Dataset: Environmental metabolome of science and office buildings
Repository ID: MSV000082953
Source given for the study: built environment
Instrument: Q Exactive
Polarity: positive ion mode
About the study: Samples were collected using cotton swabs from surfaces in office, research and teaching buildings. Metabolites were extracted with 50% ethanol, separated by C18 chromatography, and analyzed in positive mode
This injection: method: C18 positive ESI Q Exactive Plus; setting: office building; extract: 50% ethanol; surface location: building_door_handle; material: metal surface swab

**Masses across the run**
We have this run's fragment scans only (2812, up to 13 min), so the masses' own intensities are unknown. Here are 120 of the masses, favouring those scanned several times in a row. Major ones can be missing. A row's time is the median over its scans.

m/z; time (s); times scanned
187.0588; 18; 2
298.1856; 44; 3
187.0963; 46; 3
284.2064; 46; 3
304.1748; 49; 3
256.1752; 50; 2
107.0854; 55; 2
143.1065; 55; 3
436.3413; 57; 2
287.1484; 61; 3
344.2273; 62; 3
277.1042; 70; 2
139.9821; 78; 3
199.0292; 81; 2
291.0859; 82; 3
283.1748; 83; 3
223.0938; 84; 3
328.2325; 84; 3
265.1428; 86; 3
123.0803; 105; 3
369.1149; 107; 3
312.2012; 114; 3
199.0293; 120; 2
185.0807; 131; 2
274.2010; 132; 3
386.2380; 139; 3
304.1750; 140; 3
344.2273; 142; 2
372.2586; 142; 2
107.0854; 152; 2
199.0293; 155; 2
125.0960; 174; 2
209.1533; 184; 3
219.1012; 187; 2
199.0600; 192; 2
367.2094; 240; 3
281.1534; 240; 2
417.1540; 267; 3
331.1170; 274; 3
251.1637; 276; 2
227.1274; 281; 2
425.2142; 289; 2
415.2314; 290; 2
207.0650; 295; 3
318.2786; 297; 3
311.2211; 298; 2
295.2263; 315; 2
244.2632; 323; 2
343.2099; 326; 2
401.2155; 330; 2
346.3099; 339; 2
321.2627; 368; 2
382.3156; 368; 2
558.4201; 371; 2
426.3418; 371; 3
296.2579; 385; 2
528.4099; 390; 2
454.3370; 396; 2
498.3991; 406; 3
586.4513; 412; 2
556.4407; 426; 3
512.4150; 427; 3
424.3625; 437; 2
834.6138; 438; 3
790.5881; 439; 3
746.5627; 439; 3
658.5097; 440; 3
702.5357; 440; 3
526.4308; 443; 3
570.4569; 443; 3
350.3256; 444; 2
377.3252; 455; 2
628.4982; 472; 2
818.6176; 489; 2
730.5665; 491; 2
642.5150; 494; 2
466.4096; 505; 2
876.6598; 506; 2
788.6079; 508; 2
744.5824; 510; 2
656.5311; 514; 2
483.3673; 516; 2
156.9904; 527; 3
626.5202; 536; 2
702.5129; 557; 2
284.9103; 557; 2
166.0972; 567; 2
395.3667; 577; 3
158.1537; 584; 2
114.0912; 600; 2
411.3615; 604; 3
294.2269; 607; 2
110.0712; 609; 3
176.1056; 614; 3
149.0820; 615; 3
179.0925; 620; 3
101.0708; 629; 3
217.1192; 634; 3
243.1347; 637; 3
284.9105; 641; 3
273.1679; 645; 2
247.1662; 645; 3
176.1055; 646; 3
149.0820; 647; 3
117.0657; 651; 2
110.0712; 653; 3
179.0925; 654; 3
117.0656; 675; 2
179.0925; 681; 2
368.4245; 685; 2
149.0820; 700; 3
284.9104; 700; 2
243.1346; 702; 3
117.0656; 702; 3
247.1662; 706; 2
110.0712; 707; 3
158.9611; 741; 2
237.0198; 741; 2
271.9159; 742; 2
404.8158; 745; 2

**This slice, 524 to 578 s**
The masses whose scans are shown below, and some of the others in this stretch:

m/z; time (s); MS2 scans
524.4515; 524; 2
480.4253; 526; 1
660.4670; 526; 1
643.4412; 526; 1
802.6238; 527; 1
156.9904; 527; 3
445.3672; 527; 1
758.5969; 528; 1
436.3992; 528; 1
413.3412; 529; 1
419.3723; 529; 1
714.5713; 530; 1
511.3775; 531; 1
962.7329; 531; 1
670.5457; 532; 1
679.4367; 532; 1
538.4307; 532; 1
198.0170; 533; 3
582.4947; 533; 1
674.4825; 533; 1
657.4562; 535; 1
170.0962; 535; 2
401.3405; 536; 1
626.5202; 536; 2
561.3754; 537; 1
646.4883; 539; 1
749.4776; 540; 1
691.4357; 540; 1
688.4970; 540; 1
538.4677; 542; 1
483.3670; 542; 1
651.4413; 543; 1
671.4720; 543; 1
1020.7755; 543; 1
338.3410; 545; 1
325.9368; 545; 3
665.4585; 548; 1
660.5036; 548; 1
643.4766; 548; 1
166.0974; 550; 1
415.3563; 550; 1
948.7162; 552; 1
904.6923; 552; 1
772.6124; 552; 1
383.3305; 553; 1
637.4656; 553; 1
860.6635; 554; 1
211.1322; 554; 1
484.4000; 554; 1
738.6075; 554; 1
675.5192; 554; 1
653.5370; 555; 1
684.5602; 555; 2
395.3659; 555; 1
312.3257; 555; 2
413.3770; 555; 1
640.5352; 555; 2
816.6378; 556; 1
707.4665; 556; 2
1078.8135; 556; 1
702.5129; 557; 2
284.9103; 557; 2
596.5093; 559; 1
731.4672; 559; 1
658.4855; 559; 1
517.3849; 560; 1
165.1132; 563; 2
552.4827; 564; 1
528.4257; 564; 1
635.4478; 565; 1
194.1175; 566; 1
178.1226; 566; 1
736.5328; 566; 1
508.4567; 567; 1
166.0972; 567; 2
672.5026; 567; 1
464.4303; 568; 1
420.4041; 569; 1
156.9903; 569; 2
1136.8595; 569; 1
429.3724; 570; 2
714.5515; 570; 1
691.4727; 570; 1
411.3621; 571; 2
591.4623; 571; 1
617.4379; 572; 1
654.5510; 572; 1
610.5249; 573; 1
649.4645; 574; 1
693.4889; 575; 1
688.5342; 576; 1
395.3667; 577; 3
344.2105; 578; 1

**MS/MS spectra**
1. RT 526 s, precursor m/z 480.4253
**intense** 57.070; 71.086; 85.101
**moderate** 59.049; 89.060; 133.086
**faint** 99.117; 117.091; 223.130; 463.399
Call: [M+NH4]+ of C26H54O6; a weak lead is CCCCCCCCCCCCCOCC(C)OCC(C)OCC(C)OCCOCCO or something close to it. Likely class: Organooxygen compounds.
Chance of each structure for C26H54O6 [M+NH4]+:
- CCCCCCCCCCCCCOCC(C)OCC(C)OCC(C)OCCOCCO (0.35)
- CCCCCCCCCCCCCCOCC(C)OCC(C)OCCOCCOCCO (0.05)
- other (0.60)
Peak formulas, by exact mass:
- m/z 57.070 C4H9+
- m/z 59.049 C3H7O+
- m/z 71.086 C5H11+
- m/z 85.101 C6H13+
- m/z 99.117 C7H15+
- m/z 117.091 C6H13O2+
- m/z 463.399 C26H55O6+

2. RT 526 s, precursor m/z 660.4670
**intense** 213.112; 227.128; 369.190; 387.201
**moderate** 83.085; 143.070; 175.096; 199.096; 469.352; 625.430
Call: Tentative composition C35H66NO10+.
Peak formulas, by exact mass:
- m/z 83.085 C6H11+
- m/z 143.070 C7H11O3+
- m/z 175.096 C8H15O4+
- m/z 199.096 C10H15O4+
- m/z 213.112 C11H17O4+
- m/z 227.128 C12H19O4+
- m/z 387.201 C19H31O8+
- m/z 469.352 C27H49O6+
- m/z 625.430 C35H61O9+

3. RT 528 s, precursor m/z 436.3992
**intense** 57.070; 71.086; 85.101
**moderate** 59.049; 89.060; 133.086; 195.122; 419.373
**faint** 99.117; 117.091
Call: [M+NH4]+ of C24H50O5; a weak lead is CCCCCCCCCCCCOCC(C)OCC(C)OCC(C)OCC(C)O or something close to it. Likely class: Organooxygen compounds.
Peak formulas, by exact mass:
- m/z 57.070 C4H9+
- m/z 59.049 C3H7O+
- m/z 71.086 C5H11+
- m/z 85.101 C6H13+
- m/z 99.117 C7H15+
- m/z 117.091 C6H13O2+
- m/z 195.122 C8H19O5+
- m/z 419.373 C24H51O5+

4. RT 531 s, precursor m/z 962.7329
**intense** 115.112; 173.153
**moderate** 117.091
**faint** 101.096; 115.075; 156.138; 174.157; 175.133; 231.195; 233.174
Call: Tentative composition C49H104NO16+.
Chance of each structure for C49H100O16 [M+NH4]+:
- CCCCOCC(C)OCC(C)OCC(C)OCC(C)OCC(C)OCC(C)OCC(C)OCC(C)OCC(C)OCC(C)OCC(C)OCC(C)OCC(C)OCC(C)OCC(C)O (in silico) (0.13)
- other (0.87)
Peak formulas, by exact mass:
- m/z 101.096 C6H13O+
- m/z 115.075 C6H11O2+
- m/z 115.112 C7H15O+
- m/z 117.091 C6H13O2+
- m/z 156.138 C9H18NO+
- m/z 173.153 C10H21O2+
- m/z 175.133 C9H19O3+
- m/z 231.195 C13H27O3+
- m/z 233.174 C12H25O4+

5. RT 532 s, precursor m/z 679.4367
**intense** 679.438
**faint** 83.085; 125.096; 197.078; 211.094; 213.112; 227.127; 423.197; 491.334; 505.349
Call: Tentative composition C36H64NaO10+.
Peak formulas, by exact mass:
- m/z 83.085 C6H11+
- m/z 125.096 C8H13O+
- m/z 197.078 C8H14NaO4+
- m/z 211.094 C9H16NaO4+
- m/z 213.112 C11H17O4+
- m/z 227.127 C12H19O4+
- m/z 423.197 C20H32NaO8+
- m/z 491.334 C27H48NaO6+
- m/z 505.349 C28H50NaO6+
- m/z 679.438 precursor

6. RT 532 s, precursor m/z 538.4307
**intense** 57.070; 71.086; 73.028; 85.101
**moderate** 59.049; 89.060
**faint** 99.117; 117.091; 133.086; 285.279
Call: Tentative composition C28H60NO8+. This scan alone may not settle the call.
Peak formulas, by exact mass:
- m/z 57.070 C4H9+
- m/z 59.049 C3H7O+
- m/z 71.086 C5H11+
- m/z 73.028 C3H5O2+
- m/z 85.101 C6H13+
- m/z 99.117 C7H15+
- m/z 117.091 C6H13O2+
- m/z 285.279 C18H37O2+

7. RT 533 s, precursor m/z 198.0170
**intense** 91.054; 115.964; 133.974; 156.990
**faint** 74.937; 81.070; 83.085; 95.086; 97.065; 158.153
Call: Unknown.

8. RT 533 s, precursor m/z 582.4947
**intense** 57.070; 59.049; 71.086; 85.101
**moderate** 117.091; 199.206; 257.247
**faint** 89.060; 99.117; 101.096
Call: Ion C31H68NO8+, likely [M+NH4]+ of C31H64O8; structure open.
Chance of each structure for C31H64O8 [M+NH4]+:
- CCCCCCCCCCOCC(C)OCC(C)OCC(C)OCC(C)OCC(C)OCC(C)OCC(C)O (in silico) (0.11)
- CCCCCCCCCCCCOCC(C)OCC(C)OCC(C)OCC(C)OCC(C)OCCOCCO (0.06)
- CCCCCCCCCCCCCOCC(C)OCC(C)OCC(C)OCC(C)OCCOCCOCCO (0.05)
- other (0.78)
Peak formulas, by exact mass:
- m/z 57.070 C4H9+
- m/z 59.049 C3H7O+
- m/z 71.086 C5H11+
- m/z 85.101 C6H13+
- m/z 99.117 C7H15+
- m/z 101.096 C6H13O+
- m/z 117.091 C6H13O2+
- m/z 199.206 C13H27O+
- m/z 257.247 C16H33O2+

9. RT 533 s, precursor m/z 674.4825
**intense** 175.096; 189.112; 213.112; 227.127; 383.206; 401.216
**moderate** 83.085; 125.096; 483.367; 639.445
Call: Tentative composition C36H68NO10+.
Peak formulas, by exact mass:
- m/z 83.085 C6H11+
- m/z 125.096 C8H13O+
- m/z 175.096 C8H15O4+
- m/z 189.112 C9H17O4+
- m/z 213.112 C11H17O4+
- m/z 227.127 C12H19O4+
- m/z 401.216 C20H33O8+
- m/z 483.367 C28H51O6+
- m/z 639.445 C36H63O9+

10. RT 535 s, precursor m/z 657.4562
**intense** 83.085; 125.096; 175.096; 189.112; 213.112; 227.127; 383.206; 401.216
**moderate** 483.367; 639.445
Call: Tentative composition C36H65O10+.
Peak formulas, by exact mass:
- m/z 83.085 C6H11+
- m/z 125.096 C8H13O+
- m/z 175.096 C8H15O4+
- m/z 189.112 C9H17O4+
- m/z 213.112 C11H17O4+
- m/z 227.127 C12H19O4+
- m/z 383.206 C20H31O7+
- m/z 401.216 C20H33O8+
- m/z 483.367 C28H51O6+
- m/z 639.445 C36H63O9+

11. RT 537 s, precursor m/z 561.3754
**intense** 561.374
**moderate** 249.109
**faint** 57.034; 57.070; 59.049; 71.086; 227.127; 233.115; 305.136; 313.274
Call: Tentative composition C31H54NaO7+.
Peak formulas, by exact mass:
- m/z 57.034 C3H5O+
- m/z 57.070 C4H9+
- m/z 59.049 C3H7O+
- m/z 71.086 C5H11+
- m/z 227.127 C12H19O4+
- m/z 233.115 C12H18NaO3+
- m/z 249.109 C12H18NaO4+
- m/z 305.136 C15H22NaO5+
- m/z 561.374 precursor

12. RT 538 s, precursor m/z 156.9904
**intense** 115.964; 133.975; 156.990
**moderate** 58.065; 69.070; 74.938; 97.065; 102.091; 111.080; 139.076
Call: Reads as inorganic or metal-containing ion. This scan alone may not settle the call.

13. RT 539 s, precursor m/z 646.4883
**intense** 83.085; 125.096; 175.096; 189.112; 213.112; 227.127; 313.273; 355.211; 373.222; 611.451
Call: Tentative composition C35H68NO9+.
Peak formulas, by exact mass:
- m/z 83.085 C6H11+
- m/z 125.096 C8H13O+
- m/z 175.096 C8H15O4+
- m/z 189.112 C9H17O4+
- m/z 213.112 C11H17O4+
- m/z 227.127 C12H19O4+
- m/z 313.273 C19H37O3+
- m/z 355.211 C19H31O6+
- m/z 373.222 C19H33O7+
- m/z 611.451 C35H63O8+

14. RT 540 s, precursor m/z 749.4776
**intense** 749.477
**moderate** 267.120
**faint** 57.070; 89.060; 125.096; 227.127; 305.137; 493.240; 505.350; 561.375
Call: Tentative composition C40H70NaO11+. Another ion of the same compound would help confirm this.
Peak formulas, by exact mass:
- m/z 57.070 C4H9+
- m/z 125.096 C8H13O+
- m/z 227.127 C12H19O4+
- m/z 267.120 C12H20NaO5+
- m/z 305.137 C17H21O5+
- m/z 493.240 C24H38NaO9+
- m/z 505.350 C28H50NaO6+
- m/z 561.375 C31H54NaO7+
- m/z 749.477 precursor

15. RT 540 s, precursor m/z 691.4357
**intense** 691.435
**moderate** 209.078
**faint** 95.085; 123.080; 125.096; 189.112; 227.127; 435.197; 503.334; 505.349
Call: Ion C37H64NaO10+, likely [M+Na]+ of C37H64O10; structure open. Another ion of the same compound would help confirm this.
Peak formulas, by exact mass:
- m/z 95.085 C7H11+
- m/z 123.080 C8H11O+
- m/z 125.096 C8H13O+
- m/z 189.112 C9H17O4+
- m/z 209.078 C9H14NaO4+
- m/z 227.127 C12H19O4+
- m/z 503.334 C28H48NaO6+
- m/z 505.349 C28H50NaO6+
- m/z 691.435 precursor

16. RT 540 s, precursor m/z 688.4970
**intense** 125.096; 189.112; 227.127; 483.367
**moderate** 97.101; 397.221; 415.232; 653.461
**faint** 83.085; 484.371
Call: Tentative composition C37H70NO10+.
Peak formulas, by exact mass:
- m/z 83.085 C6H11+
- m/z 97.101 C7H13+
- m/z 125.096 C8H13O+
- m/z 189.112 C9H17O4+
- m/z 227.127 C12H19O4+
- m/z 415.232 C21H35O8+
- m/z 483.367 C28H51O6+
- m/z 653.461 C37H65O9+

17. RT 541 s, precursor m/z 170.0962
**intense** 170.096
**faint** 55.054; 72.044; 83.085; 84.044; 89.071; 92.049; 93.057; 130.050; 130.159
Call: Ion formula C12H12N+; adduct and structure open.

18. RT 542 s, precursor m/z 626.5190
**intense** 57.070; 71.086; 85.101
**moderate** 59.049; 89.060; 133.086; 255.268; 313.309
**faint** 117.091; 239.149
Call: [M+NH4]+ of C33H68O9; a weak lead is CCCCCCCCCCCCCCOCC(C)OCC(C)OCC(C)OCCOCCOCCOCCOCCO or something close to it.
Peak formulas, by exact mass:
- m/z 57.070 C4H9+
- m/z 59.049 C3H7O+
- m/z 71.086 C5H11+
- m/z 85.101 C6H13+
- m/z 117.091 C6H13O2+
- m/z 239.149 C10H23O6+
- m/z 255.268 C17H35O+
- m/z 313.309 C20H41O2+

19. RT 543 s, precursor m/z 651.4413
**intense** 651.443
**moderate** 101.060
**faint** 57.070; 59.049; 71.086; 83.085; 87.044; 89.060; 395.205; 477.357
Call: Tentative composition C35H64NaO9+.
Peak formulas, by exact mass:
- m/z 57.070 C4H9+
- m/z 59.049 C3H7O+
- m/z 71.086 C5H11+
- m/z 83.085 C6H11+
- m/z 87.044 C4H7O2+
- m/z 101.060 C5H9O2+
- m/z 477.357 C29H49O5+
- m/z 651.443 precursor

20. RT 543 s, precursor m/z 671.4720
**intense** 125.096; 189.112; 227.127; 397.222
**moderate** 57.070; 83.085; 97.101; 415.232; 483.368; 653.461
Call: Tentative composition C37H67O10+.
Peak formulas, by exact mass:
- m/z 57.070 C4H9+
- m/z 83.085 C6H11+
- m/z 97.101 C7H13+
- m/z 125.096 C8H13O+
- m/z 189.112 C9H17O4+
- m/z 227.127 C12H19O4+
- m/z 397.222 C21H33O7+
- m/z 415.232 C21H35O8+
- m/z 483.368 C28H51O6+
- m/z 653.461 C37H65O9+

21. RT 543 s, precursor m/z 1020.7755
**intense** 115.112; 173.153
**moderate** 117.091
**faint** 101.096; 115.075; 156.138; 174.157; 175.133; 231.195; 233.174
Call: Tentative composition C52H110NO17+.
Chance of each structure for C52H106O17 [M+NH4]+:
- CCCCOCC(C)OCC(C)OCC(C)OCC(C)OCC(C)OCC(C)OCC(C)OCC(C)OCC(C)OCC(C)OCC(C)OCC(C)OCC(C)OCC(C)OCC(C)OCC(C)O (0.48)
- other (0.52)
Peak formulas, by exact mass:
- m/z 101.096 C6H13O+
- m/z 115.112 C7H15O+
- m/z 117.091 C6H13O2+
- m/z 156.138 C9H18NO+
- m/z 173.153 C10H21O2+
- m/z 175.133 C9H19O3+
- m/z 231.195 C13H27O3+
- m/z 233.174 C12H25O4+

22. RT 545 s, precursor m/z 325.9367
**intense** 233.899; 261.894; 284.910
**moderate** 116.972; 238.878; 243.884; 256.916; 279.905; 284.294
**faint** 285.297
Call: Reads as inorganic or metal-containing ion.

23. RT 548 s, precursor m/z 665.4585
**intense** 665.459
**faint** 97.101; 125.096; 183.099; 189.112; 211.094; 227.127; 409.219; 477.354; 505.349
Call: Tentative composition C36H66NaO9+.
Peak formulas, by exact mass:
- m/z 97.101 C7H13+
- m/z 125.096 C8H13O+
- m/z 183.099 C8H16NaO3+
- m/z 189.112 C9H17O4+
- m/z 211.094 C9H16NaO4+
- m/z 227.127 C12H19O4+
- m/z 409.219 C20H34NaO7+
- m/z 477.354 C27H50NaO5+
- m/z 505.349 C28H50NaO6+
- m/z 665.459 precursor

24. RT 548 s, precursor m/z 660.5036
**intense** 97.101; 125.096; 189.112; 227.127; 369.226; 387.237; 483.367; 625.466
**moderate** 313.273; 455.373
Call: Tentative composition C36H70NO9+.
Peak formulas, by exact mass:
- m/z 97.101 C7H13+
- m/z 125.096 C8H13O+
- m/z 189.112 C9H17O4+
- m/z 227.127 C12H19O4+
- m/z 313.273 C19H37O3+
- m/z 387.237 C20H35O7+
- m/z 455.373 C27H51O5+
- m/z 483.367 C28H51O6+
- m/z 625.466 C36H65O8+

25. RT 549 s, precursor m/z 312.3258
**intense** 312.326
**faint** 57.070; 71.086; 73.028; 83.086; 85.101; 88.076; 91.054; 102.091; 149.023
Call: Ion formula C20H42NO+; adduct and structure open.
Peak formulas, by exact mass:
- m/z 57.070 C4H9+
- m/z 71.086 C5H11+
- m/z 83.086 C6H11+
- m/z 85.101 C6H13+
- m/z 88.076 C4H10NO+
- m/z 102.091 C5H12NO+
- m/z 312.326 precursor

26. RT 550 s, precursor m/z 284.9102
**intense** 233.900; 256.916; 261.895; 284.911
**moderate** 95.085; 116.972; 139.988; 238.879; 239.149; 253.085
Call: Reads as inorganic or metal-containing ion.

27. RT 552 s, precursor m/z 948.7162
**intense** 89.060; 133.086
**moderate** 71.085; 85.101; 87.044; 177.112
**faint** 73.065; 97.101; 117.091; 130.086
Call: Ion C48H102NO16+, likely [M+NH4]+ of C48H98O16; structure open.
Chance of each structure for C48H98O16 [M+NH4]+:
- CCCCCCCCCCCCCCCCCCOCCOCCOCCOCCOCCOCCOCCOCCOCCOCCOCCOCCOCCOCCOCCO (0.48)
- other (0.52)
Peak formulas, by exact mass:
- m/z 71.085 C5H11+
- m/z 73.065 C4H9O+
- m/z 85.101 C6H13+
- m/z 87.044 C4H7O2+
- m/z 89.060 C4H9O2+
- m/z 97.101 C7H13+
- m/z 117.091 C6H13O2+
- m/z 133.086 C6H13O3+
- m/z 177.112 C8H17O4+

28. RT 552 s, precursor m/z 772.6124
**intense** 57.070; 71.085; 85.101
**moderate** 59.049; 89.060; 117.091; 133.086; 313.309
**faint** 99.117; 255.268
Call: [M+NH4]+ of C40H82O12; a weak lead is CCCCCCCCCCCCCCCCCCOCCOCCOCCOCCOCCOCCOCCOCCOCCOCCOCCO or something close to it.
Peak formulas, by exact mass:
- m/z 57.070 C4H9+
- m/z 59.049 C3H7O+
- m/z 71.085 C5H11+
- m/z 85.101 C6H13+
- m/z 89.060 C4H9O2+
- m/z 99.117 C7H15+
- m/z 117.091 C6H13O2+
- m/z 133.086 C6H13O3+
- m/z 255.268 C17H35O+
- m/z 313.309 C20H41O2+

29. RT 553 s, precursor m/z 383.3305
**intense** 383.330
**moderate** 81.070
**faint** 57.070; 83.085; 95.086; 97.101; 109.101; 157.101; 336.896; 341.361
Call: [M+H]+ of C27H42O; a weak lead is 3,5-cholestadien-7-one, CC(C)CCCC(C)C1CCC2C3C(=O)C=C4C=CCCC4(C)C3CCC12C or something close to it.
Chance of each structure for C27H42O [M+H]+:
- 3,5-cholestadien-7-one, CC(C)CCCC(C)C1CCC2C3C(=O)C=C4C=CCCC4(C)C3CCC12C (0.41)
- CC(C)CCCC(C)C1CCC2C3=CC=C4CC(=O)CCC4(C)C3CCC21C (0.20)
- CC(C)CCCC(C)C1CCC2C3=CC(=O)C4CC=CCC4(C)C3CCC21C (0.06)
- other (0.33)
Peak formulas, by exact mass:
- m/z 57.070 C4H9+
- m/z 81.070 C6H9+
- m/z 83.085 C6H11+
- m/z 95.086 C7H11+
- m/z 97.101 C7H13+
- m/z 109.101 C8H13+
- m/z 157.101 C12H13+
- m/z 383.330 precursor

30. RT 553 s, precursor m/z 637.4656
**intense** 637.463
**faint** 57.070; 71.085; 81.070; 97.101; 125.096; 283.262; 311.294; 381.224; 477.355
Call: Tentative composition C35H66NaO8+.
Peak formulas, by exact mass:
- m/z 57.070 C4H9+
- m/z 71.085 C5H11+
- m/z 81.070 C6H9+
- m/z 97.101 C7H13+
- m/z 125.096 C8H13O+
- m/z 283.262 C18H35O2+
- m/z 311.294 C20H39O2+
- m/z 381.224 C19H34NaO6+
- m/z 477.355 C27H50NaO5+
- m/z 637.463 precursor

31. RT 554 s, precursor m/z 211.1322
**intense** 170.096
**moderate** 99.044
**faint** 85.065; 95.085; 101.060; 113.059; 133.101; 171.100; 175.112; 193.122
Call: Ion C12H19O3+, likely [M+H]+ of C12H18O3; structure open. Much of the strong signal is not assigned to this ion.

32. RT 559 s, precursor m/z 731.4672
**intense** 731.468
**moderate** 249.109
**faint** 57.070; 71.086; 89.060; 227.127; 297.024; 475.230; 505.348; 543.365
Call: Tentative composition C40H68NaO10+. Another ion of the same compound would help confirm this.
Peak formulas, by exact mass:
- m/z 57.070 C4H9+
- m/z 71.086 C5H11+
- m/z 227.127 C12H19O4+
- m/z 249.109 C12H18NaO4+
- m/z 297.024 C12H9O9+
- m/z 475.230 C24H36NaO8+
- m/z 505.348 C28H50NaO6+
- m/z 543.365 C31H52NaO6+
- m/z 731.468 precursor

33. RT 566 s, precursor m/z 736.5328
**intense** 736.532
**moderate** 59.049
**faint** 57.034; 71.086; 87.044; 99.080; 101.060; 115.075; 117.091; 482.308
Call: A weak lead: HexCer 34:2;O3, C40H75NO9, [M+Na]+. Another ion of the same compound would help confirm this.
Peak formulas, by exact mass:
- m/z 57.034 C3H5O+
- m/z 59.049 C3H7O+
- m/z 71.086 C5H11+
- m/z 87.044 C4H7O2+
- m/z 99.080 C6H11O+
- m/z 101.060 C5H9O2+
- m/z 115.075 C6H11O2+
- m/z 117.091 C6H13O2+
- m/z 482.308 C24H45NNaO7+
- m/z 736.532 precursor

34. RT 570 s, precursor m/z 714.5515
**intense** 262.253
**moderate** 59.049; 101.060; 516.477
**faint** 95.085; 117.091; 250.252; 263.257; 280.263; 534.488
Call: Comes out with scan 33, and the two masses fit one molecule, C40H75NO9, as [M+Na]+ there and [M+H]+ here. A weak lead: HexCer 34:2;O3, C40H75NO9, [M+H]+.
Peak formulas, by exact mass:
- m/z 59.049 C3H7O+
- m/z 95.085 C7H11+
- m/z 101.060 C5H9O2+
- m/z 117.091 C6H13O2+
- m/z 250.252 C17H32N+
- m/z 262.253 C18H32N+
- m/z 280.263 C18H34NO+
- m/z 516.477 C34H62NO2+
- m/z 534.488 C34H64NO3+

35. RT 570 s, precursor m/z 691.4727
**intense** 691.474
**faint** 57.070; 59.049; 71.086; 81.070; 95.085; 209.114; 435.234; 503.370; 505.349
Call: Tentative composition C38H68NaO9+.
Peak formulas, by exact mass:
- m/z 57.070 C4H9+
- m/z 59.049 C3H7O+
- m/z 71.086 C5H11+
- m/z 81.070 C6H9+
- m/z 95.085 C7H11+
- m/z 209.114 C10H18NaO3+
- m/z 435.234 C22H36NaO7+
- m/z 503.370 C29H52NaO5+
- m/z 505.349 C28H50NaO6+
- m/z 691.474 precursor

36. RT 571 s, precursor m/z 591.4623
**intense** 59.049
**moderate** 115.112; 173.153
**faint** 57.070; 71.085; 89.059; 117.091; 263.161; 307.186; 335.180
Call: Fragments with one fitting formula: 173.153 C10H21O2+, 117.091 C6H13O2+, 115.112 C7H15O+, 89.059 C4H9O2+, 71.085 C5H11+, 59.049 C3H7O+, 57.070 C4H9+.

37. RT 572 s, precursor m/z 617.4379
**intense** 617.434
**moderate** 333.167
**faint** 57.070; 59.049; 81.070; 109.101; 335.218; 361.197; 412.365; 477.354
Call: Ion C35H62NaO7+, likely [M+Na]+ of C35H62O7; structure open. Another ion of the same compound would help confirm this.
Peak formulas, by exact mass:
- m/z 57.070 C4H9+
- m/z 59.049 C3H7O+
- m/z 81.070 C6H9+
- m/z 109.101 C8H13+
- m/z 333.167 C17H26NaO5+
- m/z 361.197 C19H30NaO5+
- m/z 477.354 C27H50NaO5+
- m/z 617.434 precursor

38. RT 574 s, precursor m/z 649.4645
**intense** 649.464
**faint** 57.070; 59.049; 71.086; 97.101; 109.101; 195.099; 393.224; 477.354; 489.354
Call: Fragments with one fitting formula: 109.101 C8H13+, 97.101 C7H13+, 71.086 C5H11+, 59.049 C3H7O+, 57.070 C4H9+.

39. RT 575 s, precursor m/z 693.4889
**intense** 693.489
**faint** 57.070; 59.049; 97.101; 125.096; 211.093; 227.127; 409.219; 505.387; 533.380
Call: Tentative composition C38H70NaO9+.
Peak formulas, by exact mass:
- m/z 57.070 C4H9+
- m/z 59.049 C3H7O+
- m/z 97.101 C7H13+
- m/z 125.096 C8H13O+
- m/z 211.093 C9H16NaO4+
- m/z 227.127 C12H19O4+
- m/z 409.219 C20H34NaO7+
- m/z 505.387 C31H53O5+
- m/z 533.380 C30H54NaO6+
- m/z 693.489 precursor

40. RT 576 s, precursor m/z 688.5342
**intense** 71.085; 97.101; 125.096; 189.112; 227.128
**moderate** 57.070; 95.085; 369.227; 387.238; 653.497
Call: Tentative composition C38H74NO9+.
Peak formulas, by exact mass:
- m/z 57.070 C4H9+
- m/z 71.085 C5H11+
- m/z 95.085 C7H11+
- m/z 97.101 C7H13+
- m/z 125.096 C8H13O+
- m/z 189.112 C9H17O4+
- m/z 227.128 C12H19O4+
- m/z 369.227 C20H33O6+
- m/z 387.238 C20H35O7+
- m/z 653.497 C38H69O8+

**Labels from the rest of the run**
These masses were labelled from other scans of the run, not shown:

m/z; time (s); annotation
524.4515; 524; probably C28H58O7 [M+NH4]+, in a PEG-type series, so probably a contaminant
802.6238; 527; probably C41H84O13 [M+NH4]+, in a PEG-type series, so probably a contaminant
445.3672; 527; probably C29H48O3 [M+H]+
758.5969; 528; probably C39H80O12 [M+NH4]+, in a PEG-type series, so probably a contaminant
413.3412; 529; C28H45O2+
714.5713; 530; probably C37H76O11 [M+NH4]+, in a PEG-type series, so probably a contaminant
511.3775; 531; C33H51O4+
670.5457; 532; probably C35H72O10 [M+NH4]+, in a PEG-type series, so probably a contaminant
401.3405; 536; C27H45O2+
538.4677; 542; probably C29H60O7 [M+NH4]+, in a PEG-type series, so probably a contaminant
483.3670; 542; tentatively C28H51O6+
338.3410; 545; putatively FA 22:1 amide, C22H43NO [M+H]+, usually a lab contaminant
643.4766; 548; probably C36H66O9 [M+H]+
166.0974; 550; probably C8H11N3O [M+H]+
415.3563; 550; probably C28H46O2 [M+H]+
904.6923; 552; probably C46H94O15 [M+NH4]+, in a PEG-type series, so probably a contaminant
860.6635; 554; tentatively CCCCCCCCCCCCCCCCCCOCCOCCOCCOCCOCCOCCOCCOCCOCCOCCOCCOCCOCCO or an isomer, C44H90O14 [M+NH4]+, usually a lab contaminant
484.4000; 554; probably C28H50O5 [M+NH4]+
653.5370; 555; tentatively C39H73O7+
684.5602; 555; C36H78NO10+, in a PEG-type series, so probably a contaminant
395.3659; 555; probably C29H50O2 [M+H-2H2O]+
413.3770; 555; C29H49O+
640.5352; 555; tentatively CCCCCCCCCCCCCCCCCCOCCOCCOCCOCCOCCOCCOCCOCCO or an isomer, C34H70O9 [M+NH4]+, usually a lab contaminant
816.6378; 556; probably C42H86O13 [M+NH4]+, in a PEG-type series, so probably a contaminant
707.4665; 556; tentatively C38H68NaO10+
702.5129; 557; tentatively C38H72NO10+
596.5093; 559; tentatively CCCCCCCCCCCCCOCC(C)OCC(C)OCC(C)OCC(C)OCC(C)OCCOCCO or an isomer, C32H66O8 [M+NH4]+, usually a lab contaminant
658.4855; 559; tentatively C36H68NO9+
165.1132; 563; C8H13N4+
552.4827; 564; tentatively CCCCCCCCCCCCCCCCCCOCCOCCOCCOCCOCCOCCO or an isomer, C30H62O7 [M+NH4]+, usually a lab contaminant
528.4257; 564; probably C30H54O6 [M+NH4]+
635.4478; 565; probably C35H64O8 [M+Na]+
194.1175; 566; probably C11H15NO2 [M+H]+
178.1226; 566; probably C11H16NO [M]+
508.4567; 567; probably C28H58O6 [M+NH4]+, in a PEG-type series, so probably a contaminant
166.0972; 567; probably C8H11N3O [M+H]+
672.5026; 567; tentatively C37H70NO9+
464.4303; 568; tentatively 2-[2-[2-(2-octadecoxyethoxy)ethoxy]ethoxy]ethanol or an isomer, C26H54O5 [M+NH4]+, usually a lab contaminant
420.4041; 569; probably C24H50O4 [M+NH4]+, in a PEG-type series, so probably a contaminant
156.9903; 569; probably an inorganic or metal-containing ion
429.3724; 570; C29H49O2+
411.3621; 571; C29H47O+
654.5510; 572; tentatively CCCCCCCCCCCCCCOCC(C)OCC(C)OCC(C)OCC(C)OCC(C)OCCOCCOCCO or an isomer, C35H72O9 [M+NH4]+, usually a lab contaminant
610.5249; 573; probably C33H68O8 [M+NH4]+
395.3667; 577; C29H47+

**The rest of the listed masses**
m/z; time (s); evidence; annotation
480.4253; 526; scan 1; tentatively CCCCCCCCCCCCCOCC(C)OCC(C)OCC(C)OCCOCCO or an isomer, C26H54O6 [M+NH4]+, usually a lab contaminant
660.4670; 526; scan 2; tentatively C35H66NO10+
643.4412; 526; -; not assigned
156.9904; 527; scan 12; probably an inorganic or metal-containing ion
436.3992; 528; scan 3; tentatively CCCCCCCCCCCCOCC(C)OCC(C)OCC(C)OCC(C)O or an isomer, C24H50O5 [M+NH4]+, usually a lab contaminant
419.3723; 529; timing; probably [M+H]+ of the molecule that gives 436.3992 (tentatively CCCCCCCCCCCCOCC(C)OCC(C)OCC(C)OCC(C)O or an isomer), usually a lab contaminant
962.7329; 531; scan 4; tentatively C49H104NO16+
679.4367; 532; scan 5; tentatively C36H64NaO10+
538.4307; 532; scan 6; tentatively C28H60NO8+
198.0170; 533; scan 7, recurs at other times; not assigned (perhaps background, or a peak's tail)
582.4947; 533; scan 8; probably C31H64O8 [M+NH4]+, in a PEG-type series, so probably a contaminant
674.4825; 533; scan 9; tentatively C36H68NO10+
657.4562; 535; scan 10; tentatively C36H65O10+
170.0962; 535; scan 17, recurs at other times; probably C12H12N+ (perhaps background, or a peak's tail)
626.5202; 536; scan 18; tentatively CCCCCCCCCCCCCCOCC(C)OCC(C)OCC(C)OCCOCCOCCOCCOCCO or an isomer, C33H68O9 [M+NH4]+, usually a lab contaminant
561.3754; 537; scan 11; tentatively C31H54NaO7+
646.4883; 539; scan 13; tentatively C35H68NO9+
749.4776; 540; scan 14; tentatively C40H70NaO11+
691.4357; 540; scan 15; probably C37H64O10 [M+Na]+
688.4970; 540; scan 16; tentatively C37H70NO10+
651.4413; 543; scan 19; tentatively C35H64NaO9+
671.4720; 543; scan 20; tentatively C37H67O10+
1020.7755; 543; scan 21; tentatively C52H110NO17+
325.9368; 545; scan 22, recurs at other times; probably an inorganic or metal-containing ion (perhaps background, or a peak's tail)
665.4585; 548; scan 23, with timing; probably [M+Na]+ of the molecule that gives 643.4766 (C36H66O9)
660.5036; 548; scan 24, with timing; probably [M+NH4]+ of the molecule that gives 643.4766 (C36H66O9)
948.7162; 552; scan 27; probably C48H98O16 [M+NH4]+, in a PEG-type series, so probably a contaminant
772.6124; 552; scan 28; tentatively CCCCCCCCCCCCCCCCCCOCCOCCOCCOCCOCCOCCOCCOCCOCCOCCOCCO or an isomer, C40H82O12 [M+NH4]+, usually a lab contaminant
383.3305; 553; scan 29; tentatively 3,5-cholestadien-7-one or an isomer, C27H42O [M+H]+
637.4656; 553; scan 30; tentatively C35H66NaO8+
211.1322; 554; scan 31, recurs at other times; probably C12H18O3 [M+H]+ (the spectrum may be mixed) (perhaps background, or a peak's tail)
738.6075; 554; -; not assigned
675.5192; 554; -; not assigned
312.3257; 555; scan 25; C20H42NO+
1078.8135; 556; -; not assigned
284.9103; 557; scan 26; probably an inorganic or metal-containing ion
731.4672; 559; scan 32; tentatively C40H68NaO10+
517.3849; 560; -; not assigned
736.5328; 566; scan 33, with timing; probably [M+Na]+ of the molecule that gives 714.5515 (tentatively HexCer 34:2;O3)
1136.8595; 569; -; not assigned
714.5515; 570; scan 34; tentatively HexCer 34:2;O3, C40H75NO9 [M+H]+
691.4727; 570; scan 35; tentatively C38H68NaO9+
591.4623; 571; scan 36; not assigned
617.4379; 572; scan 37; probably C35H62O7 [M+Na]+
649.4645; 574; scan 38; not assigned
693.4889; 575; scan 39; tentatively C38H70NaO9+
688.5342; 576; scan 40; tentatively C38H74NO9+
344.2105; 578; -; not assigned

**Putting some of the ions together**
- At 528 s, 2 masses probably come from one molecule, tentatively CCCCCCCCCCCCOCC(C)OCC(C)OCC(C)OCC(C)O or an isomer (C24H50O5), usually a lab contaminant: 436.3992 [M+NH4]+ and 419.3723 [M+H]+.
- At 548 s, 3 masses probably come from one molecule, C36H66O9: 643.4766 [M+H]+, 665.4585 [M+Na]+ and 660.5036 [M+NH4]+.
- At 570 s, 2 masses probably come from one molecule, tentatively HexCer 34:2;O3 (C40H75NO9): 714.5515 [M+H]+ and 736.5328 [M+Na]+.